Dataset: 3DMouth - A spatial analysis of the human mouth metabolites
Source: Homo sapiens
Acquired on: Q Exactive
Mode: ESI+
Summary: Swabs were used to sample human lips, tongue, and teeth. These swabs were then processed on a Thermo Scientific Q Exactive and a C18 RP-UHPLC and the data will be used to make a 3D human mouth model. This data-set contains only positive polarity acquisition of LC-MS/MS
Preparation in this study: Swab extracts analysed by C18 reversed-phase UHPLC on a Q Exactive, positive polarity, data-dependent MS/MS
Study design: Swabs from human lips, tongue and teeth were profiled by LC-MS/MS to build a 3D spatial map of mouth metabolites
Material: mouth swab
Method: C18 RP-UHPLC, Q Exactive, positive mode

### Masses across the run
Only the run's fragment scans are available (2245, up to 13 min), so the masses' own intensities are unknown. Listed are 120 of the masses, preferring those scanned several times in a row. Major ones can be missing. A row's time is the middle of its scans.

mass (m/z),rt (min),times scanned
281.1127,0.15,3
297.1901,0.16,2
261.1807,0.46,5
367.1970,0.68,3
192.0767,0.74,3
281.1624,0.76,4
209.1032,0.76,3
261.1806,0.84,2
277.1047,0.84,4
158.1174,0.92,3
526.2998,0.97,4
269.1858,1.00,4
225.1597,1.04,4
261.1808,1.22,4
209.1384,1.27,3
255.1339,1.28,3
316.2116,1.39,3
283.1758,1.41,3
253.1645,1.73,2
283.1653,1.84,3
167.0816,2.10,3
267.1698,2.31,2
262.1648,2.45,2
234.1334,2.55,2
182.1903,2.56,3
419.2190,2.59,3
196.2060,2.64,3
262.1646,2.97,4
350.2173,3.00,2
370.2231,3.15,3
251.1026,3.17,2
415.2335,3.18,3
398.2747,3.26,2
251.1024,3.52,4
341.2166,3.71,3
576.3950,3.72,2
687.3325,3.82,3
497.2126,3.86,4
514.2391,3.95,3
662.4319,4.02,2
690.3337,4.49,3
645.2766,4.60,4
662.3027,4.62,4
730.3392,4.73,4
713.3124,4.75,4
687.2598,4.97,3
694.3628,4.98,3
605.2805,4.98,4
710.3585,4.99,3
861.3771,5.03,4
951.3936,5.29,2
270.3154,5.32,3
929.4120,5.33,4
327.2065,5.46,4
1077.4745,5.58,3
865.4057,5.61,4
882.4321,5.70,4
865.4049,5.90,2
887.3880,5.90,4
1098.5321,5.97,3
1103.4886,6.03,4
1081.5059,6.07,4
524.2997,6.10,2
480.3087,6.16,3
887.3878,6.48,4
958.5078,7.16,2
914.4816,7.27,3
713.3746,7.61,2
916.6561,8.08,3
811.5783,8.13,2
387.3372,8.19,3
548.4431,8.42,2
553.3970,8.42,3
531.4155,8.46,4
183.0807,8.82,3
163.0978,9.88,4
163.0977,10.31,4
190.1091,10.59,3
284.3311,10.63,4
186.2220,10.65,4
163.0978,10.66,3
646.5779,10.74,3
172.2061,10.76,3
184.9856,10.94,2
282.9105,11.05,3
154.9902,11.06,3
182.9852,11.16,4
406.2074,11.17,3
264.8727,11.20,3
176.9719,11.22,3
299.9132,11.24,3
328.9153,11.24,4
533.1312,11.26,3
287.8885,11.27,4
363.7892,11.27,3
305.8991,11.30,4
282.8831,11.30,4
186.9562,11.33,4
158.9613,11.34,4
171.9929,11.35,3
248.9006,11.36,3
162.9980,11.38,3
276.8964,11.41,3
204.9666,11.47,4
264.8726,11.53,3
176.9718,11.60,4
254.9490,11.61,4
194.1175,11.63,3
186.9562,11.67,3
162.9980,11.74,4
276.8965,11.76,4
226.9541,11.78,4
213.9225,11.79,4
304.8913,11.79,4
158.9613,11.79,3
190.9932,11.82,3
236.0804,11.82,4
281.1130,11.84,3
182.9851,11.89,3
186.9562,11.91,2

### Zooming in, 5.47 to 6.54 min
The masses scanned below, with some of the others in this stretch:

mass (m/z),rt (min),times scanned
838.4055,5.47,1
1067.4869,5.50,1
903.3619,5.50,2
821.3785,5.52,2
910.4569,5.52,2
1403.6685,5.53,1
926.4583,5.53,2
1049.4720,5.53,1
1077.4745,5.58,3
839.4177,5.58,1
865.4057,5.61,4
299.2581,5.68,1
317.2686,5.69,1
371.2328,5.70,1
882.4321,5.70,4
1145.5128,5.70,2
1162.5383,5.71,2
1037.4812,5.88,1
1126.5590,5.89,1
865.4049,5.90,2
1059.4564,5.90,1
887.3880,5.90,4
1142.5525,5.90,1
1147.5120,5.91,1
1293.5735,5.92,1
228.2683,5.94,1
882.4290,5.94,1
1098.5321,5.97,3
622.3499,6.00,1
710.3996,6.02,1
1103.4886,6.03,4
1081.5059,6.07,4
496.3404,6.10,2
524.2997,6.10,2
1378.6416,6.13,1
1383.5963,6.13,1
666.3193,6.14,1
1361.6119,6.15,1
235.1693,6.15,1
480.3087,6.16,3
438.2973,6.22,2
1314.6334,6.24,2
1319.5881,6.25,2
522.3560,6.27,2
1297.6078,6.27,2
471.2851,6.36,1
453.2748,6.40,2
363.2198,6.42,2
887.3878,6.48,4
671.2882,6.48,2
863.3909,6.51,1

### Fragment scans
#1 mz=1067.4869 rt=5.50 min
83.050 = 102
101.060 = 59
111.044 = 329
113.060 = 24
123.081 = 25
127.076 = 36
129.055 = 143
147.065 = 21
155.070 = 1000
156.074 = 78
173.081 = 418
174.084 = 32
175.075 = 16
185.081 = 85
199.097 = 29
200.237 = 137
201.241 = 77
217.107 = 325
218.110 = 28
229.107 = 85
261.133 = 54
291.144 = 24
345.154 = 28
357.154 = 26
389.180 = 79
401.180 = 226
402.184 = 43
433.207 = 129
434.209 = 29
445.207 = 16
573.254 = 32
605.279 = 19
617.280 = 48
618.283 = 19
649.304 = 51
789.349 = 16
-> Low-mass fragments fit 111.044 C6H7O2+, 101.060 C5H9O2+, 83.050 C5H7O+.

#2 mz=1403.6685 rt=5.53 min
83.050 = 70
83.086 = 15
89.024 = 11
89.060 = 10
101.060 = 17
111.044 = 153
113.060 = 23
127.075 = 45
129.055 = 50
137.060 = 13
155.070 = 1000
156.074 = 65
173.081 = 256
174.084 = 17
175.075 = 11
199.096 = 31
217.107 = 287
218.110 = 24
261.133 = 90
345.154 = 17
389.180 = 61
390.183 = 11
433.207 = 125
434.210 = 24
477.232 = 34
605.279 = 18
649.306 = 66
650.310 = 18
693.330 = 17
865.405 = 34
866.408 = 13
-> Low-mass fragments fit 111.044 C6H7O2+, 83.050 C5H7O+.

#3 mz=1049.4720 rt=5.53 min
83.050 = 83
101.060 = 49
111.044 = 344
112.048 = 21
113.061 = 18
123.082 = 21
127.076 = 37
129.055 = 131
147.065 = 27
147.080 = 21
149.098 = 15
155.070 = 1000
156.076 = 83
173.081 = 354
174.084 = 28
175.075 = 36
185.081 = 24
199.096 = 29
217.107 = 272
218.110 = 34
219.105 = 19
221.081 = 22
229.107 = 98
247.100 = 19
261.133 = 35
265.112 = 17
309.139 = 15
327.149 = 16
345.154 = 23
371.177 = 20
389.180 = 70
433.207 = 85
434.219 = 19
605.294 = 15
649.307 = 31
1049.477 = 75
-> Low-mass fragments fit 111.044 C6H7O2+, 83.050 C5H7O+.

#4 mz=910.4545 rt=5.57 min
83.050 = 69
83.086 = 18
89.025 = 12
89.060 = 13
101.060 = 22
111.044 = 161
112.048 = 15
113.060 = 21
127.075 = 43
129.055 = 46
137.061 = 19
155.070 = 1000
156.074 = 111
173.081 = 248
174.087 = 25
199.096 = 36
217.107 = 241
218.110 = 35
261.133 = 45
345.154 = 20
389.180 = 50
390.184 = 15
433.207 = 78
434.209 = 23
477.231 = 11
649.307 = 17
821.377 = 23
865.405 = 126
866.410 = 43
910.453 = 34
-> Low-mass fragments fit 111.044 C6H7O2+, 83.050 C5H7O+.

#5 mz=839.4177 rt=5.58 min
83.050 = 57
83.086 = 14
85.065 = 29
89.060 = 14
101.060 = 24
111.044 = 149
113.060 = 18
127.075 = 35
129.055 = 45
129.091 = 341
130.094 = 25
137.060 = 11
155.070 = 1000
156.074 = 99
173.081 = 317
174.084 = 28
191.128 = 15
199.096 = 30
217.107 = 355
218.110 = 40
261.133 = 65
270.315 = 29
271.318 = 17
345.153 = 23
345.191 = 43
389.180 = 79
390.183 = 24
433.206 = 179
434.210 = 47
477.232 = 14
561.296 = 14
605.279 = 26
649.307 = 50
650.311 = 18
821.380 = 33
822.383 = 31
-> Low-mass fragments fit 111.044 C6H7O2+, 83.050 C5H7O+.

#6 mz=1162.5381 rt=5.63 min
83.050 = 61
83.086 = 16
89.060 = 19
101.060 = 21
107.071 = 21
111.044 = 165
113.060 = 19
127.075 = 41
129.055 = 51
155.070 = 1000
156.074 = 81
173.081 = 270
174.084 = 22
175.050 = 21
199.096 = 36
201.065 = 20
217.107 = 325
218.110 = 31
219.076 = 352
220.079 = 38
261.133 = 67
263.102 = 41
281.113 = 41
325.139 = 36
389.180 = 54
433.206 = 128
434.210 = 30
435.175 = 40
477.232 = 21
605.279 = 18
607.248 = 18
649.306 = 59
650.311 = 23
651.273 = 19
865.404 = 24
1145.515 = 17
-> Low-mass fragments fit 111.044 C6H7O2+, 83.050 C5H7O+.

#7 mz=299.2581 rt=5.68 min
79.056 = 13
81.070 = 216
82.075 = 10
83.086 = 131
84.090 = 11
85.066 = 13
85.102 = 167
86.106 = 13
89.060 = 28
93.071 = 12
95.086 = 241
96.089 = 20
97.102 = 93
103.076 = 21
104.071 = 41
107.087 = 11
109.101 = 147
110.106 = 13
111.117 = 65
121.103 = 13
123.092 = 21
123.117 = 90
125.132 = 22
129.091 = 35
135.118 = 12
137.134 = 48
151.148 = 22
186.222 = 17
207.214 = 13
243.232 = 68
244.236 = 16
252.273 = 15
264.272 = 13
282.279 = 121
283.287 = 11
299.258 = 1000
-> A weak lead: MG 15:0, C18H36O4, [M+H-H2O]+. Estimated probability 0.60.
Peak formulas, by exact mass: 299.258 C18H35O3+ precursor | 243.232 C15H31O2+ | 151.148 C11H19+ | 129.091 C7H13O2+ | 125.132 C9H17+ | 123.117 C9H15+ | 111.117 C8H15+ | 109.101 C8H13+ | 103.076 C5H11O2+ | 97.102 C7H13+ | 95.086 C7H11+ | 85.102 C6H13+ | 83.086 C6H11+ | 81.070 C6H9+

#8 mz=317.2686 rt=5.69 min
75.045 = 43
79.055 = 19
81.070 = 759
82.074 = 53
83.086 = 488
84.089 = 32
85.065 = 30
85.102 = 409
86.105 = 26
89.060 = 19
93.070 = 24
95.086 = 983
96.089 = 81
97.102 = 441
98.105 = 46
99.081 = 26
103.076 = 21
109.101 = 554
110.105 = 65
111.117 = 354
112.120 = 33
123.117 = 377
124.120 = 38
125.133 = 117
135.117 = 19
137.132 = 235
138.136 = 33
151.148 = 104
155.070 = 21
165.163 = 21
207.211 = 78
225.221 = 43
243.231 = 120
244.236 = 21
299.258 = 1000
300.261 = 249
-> Appears at about the same time as scan 7, and the two masses fit one molecule, C18H36O4, as [M+H-H2O]+ there and [M+H]+ here. Lipid MG 15:0 (C18H36O4, [M+H]+); chains and positions are not fixed. Estimated probability 0.97.
Peak formulas, by exact mass: 299.258 C18H35O3+ | 243.231 C15H31O2+ | 225.221 C15H29O+ | 207.211 C15H27+ | 151.148 C11H19+ | 137.132 C10H17+ | 125.133 C9H17+ | 123.117 C9H15+ | 111.117 C8H15+ | 109.101 C8H13+ | 97.102 C7H13+ | 95.086 C7H11+ | 85.102 C6H13+ | 83.086 C6H11+ | 81.070 C6H9+ | 75.045 C3H7O2+

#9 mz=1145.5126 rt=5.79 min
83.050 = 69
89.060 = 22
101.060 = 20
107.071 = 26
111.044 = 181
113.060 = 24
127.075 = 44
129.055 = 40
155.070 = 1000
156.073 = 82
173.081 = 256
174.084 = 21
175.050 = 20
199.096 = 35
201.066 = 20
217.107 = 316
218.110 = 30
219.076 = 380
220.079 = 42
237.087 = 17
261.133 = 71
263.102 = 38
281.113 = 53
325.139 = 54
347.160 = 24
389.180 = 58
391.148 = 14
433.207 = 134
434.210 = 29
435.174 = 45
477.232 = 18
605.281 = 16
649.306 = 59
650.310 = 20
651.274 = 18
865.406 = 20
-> Low-mass fragments fit 111.044 C6H7O2+, 83.050 C5H7O+.

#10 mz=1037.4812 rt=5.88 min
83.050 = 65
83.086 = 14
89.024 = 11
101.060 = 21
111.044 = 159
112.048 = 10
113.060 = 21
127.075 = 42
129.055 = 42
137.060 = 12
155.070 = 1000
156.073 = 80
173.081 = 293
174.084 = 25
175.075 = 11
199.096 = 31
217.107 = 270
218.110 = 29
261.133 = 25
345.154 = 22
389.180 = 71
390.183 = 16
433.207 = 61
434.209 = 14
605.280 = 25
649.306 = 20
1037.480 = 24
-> Best ion formula, uncertain: C48H77O24+. Estimated probability 0.85.
Peak formulas, by exact mass: 1037.480 C48H77O24+ precursor | 433.207 C20H33O10+ | 389.180 C18H29O9+ | 217.107 C10H17O5+ | 129.055 C6H9O3+ | 127.075 C7H11O2+ | 111.044 C6H7O2+ | 83.050 C5H7O+

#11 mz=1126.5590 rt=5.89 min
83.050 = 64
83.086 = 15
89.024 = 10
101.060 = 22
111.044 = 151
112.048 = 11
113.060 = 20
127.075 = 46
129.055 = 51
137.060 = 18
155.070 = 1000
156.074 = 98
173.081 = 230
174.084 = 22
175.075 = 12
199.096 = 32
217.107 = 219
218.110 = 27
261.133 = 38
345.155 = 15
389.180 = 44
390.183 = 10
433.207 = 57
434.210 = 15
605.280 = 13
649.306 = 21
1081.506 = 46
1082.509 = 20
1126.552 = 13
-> Low-mass fragments fit 111.044 C6H7O2+, 83.050 C5H7O+.

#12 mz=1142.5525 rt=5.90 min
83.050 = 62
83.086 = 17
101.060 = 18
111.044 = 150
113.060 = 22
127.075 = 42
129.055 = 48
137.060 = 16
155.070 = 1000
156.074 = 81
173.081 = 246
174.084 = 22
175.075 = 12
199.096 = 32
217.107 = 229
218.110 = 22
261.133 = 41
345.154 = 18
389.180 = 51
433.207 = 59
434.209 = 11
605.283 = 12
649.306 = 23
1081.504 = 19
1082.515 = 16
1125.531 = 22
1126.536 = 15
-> Low-mass fragments fit 111.044 C6H7O2+, 83.050 C5H7O+.

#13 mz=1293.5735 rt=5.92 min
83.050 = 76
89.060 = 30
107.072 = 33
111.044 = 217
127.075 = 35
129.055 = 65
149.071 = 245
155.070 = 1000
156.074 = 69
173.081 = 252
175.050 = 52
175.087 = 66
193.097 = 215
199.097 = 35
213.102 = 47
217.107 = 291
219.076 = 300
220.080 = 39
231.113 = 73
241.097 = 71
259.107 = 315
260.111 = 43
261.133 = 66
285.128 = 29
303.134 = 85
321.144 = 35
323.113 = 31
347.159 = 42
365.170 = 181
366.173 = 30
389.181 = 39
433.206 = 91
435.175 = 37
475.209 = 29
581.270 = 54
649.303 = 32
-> Low-mass fragments fit 111.044 C6H7O2+, 83.050 C5H7O+.

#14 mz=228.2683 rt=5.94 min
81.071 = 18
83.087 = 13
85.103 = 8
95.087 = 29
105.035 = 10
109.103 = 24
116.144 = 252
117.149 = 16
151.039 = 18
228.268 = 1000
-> The ion is C15H34N+. Estimated probability 0.98. Likely class: Organonitrogen compounds. A better scan would help confirm this.
Peak formulas, by exact mass: 228.268 C15H34N+ precursor | 116.144 C7H18N+

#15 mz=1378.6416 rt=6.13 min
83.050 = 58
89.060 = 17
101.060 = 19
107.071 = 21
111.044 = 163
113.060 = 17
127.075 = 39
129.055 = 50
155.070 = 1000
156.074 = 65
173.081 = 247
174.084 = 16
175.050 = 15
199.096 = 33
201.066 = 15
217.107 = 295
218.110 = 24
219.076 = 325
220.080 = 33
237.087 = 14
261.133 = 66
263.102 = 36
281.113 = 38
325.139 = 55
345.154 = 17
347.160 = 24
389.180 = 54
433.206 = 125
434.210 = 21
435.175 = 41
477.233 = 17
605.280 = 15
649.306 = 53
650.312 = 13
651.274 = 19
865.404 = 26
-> Low-mass fragments fit 111.044 C6H7O2+, 83.050 C5H7O+.

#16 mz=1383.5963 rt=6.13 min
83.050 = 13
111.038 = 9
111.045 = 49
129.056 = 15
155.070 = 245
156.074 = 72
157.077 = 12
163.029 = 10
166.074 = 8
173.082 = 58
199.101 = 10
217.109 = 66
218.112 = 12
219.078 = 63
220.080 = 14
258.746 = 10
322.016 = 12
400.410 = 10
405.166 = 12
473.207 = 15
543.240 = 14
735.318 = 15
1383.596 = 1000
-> Low-mass fragments fit 129.056 C6H9O3+, 111.045 C6H7O2+.

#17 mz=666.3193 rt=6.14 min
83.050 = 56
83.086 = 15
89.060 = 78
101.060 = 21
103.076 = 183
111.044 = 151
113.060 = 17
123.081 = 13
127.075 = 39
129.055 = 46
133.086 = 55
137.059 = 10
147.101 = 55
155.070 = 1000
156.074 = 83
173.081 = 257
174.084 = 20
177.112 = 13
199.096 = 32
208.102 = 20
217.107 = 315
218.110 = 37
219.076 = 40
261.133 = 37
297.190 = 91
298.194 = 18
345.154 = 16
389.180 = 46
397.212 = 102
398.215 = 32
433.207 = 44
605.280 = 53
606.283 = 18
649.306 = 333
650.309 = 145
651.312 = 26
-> Low-mass fragments fit 111.044 C6H7O2+, 103.076 C5H11O2+, 89.060 C4H9O2+, 83.050 C5H7O+.

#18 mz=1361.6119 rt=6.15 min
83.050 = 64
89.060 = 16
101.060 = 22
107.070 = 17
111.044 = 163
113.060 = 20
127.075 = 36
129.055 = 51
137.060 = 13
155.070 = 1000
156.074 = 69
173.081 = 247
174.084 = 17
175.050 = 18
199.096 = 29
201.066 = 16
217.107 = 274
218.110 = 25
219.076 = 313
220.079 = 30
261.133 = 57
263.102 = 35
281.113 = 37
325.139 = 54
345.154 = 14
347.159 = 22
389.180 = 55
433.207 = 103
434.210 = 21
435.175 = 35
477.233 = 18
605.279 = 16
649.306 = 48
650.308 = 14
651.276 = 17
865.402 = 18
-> Low-mass fragments fit 111.044 C6H7O2+, 83.050 C5H7O+.

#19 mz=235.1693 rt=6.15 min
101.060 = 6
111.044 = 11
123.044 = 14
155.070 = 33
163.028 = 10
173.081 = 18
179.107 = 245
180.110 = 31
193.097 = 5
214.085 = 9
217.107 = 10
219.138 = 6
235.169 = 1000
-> Likely 3,5-Ditert-butyl-4-hydroxybenzaldehyde, CC(C)(C)c1cc(C=O)cc(C(C)(C)C)c1O (C15H22O2, [M+H]+). Estimated probability 0.89.
Peak formulas, by exact mass: 235.169 C15H23O2+ precursor | 179.107 C11H15O2+ (piece *c1cc(C=O)cc(C(C)(C)C)c1O) | 123.044 C7H7O2+ | 111.044 C6H7O2+
Candidates for C15H22O2 [M+H]+, with the chance of each: 3,5-Ditert-butyl-4-hydroxybenzaldehyde, CC(C)(C)c1cc(C=O)cc(C(C)(C)C)c1O 89% | 3,5-Di-tert-butylsalicylaldehyde, CC(C)(C)c1cc(C=O)c(O)c(C(C)(C)C)c1 5% | not listed 6%

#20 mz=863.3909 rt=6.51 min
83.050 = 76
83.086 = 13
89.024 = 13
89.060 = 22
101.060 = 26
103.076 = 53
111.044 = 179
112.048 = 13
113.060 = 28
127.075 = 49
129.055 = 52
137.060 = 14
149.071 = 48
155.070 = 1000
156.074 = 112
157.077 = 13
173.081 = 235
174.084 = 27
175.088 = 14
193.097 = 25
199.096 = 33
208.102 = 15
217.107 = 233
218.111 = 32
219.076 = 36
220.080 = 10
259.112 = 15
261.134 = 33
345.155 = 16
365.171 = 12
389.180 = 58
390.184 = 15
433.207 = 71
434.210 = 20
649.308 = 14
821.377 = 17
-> Low-mass fragments fit 111.044 C6H7O2+, 103.076 C5H11O2+, 83.050 C5H7O+.

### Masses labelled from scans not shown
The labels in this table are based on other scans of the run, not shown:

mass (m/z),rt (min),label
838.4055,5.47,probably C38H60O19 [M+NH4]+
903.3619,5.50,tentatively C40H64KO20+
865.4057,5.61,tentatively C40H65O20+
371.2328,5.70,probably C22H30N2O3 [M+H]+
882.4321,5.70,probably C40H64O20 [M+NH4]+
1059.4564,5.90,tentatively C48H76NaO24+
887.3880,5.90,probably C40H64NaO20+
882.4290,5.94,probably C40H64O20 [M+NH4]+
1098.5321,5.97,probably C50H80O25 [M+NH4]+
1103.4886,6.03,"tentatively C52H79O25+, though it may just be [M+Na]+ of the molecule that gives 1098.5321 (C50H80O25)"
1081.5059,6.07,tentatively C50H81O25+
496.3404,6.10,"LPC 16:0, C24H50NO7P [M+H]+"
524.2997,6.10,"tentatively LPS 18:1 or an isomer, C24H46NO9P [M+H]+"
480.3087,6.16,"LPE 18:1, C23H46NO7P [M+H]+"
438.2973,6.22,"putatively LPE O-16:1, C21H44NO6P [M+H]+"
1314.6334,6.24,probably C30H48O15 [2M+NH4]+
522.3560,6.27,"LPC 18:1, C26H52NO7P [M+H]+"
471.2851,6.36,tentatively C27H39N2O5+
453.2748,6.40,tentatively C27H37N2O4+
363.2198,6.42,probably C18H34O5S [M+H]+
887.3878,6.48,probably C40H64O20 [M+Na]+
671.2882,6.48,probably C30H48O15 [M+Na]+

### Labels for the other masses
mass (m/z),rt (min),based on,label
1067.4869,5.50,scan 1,unknown
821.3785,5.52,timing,probably [M+H]+ of the molecule that gives 838.4055 (C38H60O19)
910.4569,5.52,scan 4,unknown
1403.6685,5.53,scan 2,unknown
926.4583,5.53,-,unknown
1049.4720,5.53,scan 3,unknown
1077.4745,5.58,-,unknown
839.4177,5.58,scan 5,unknown
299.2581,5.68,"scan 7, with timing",probably [M+H-H2O]+ of the molecule that gives 317.2686 (MG 15:0)
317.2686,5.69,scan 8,"MG 15:0, C18H36O4 [M+H]+"
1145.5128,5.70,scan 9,unknown
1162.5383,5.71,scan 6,unknown
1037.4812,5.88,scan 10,tentatively C48H77O24+
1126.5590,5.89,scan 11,unknown
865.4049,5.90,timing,probably [M+H]+ of the molecule that gives 882.4290 (C40H64O20)
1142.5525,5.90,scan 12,unknown
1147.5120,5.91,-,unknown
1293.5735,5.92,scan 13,unknown
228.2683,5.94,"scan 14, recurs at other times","probably C15H34N+ (perhaps background, or a peak's tail)"
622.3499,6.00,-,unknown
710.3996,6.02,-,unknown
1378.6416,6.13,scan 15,unknown
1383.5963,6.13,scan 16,unknown
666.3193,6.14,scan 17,unknown
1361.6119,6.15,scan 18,unknown
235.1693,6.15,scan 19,"likely 3,5-Ditert-butyl-4-hydroxybenzaldehyde, C15H22O2 [M+H]+, usually a lab contaminant"
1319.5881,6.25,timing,probably [2M+Na]+ of the molecule that gives 1314.6334 (C30H48O15)
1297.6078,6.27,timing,probably [2M+H]+ of the molecule that gives 1314.6334 (C30H48O15)
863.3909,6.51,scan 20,unknown

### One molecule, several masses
- At 5.47 min, 2 masses probably come from one molecule, C38H60O19: 838.4055 [M+NH4]+ and 821.3785 [M+H]+.
- At 5.69 min, 2 masses probably come from one molecule, MG 15:0 (C18H36O4): 317.2686 [M+H]+ and 299.2581 [M+H-H2O]+.
- At 5.94 min, 2 masses probably come from one molecule, C40H64O20: 882.4290 [M+NH4]+ and 865.4049 [M+H]+.
- At 6.24 min, 3 masses probably come from one molecule, C30H48O15: 1314.6334 [2M+NH4]+, 1297.6078 [2M+H]+ and 1319.5881 [2M+Na]+.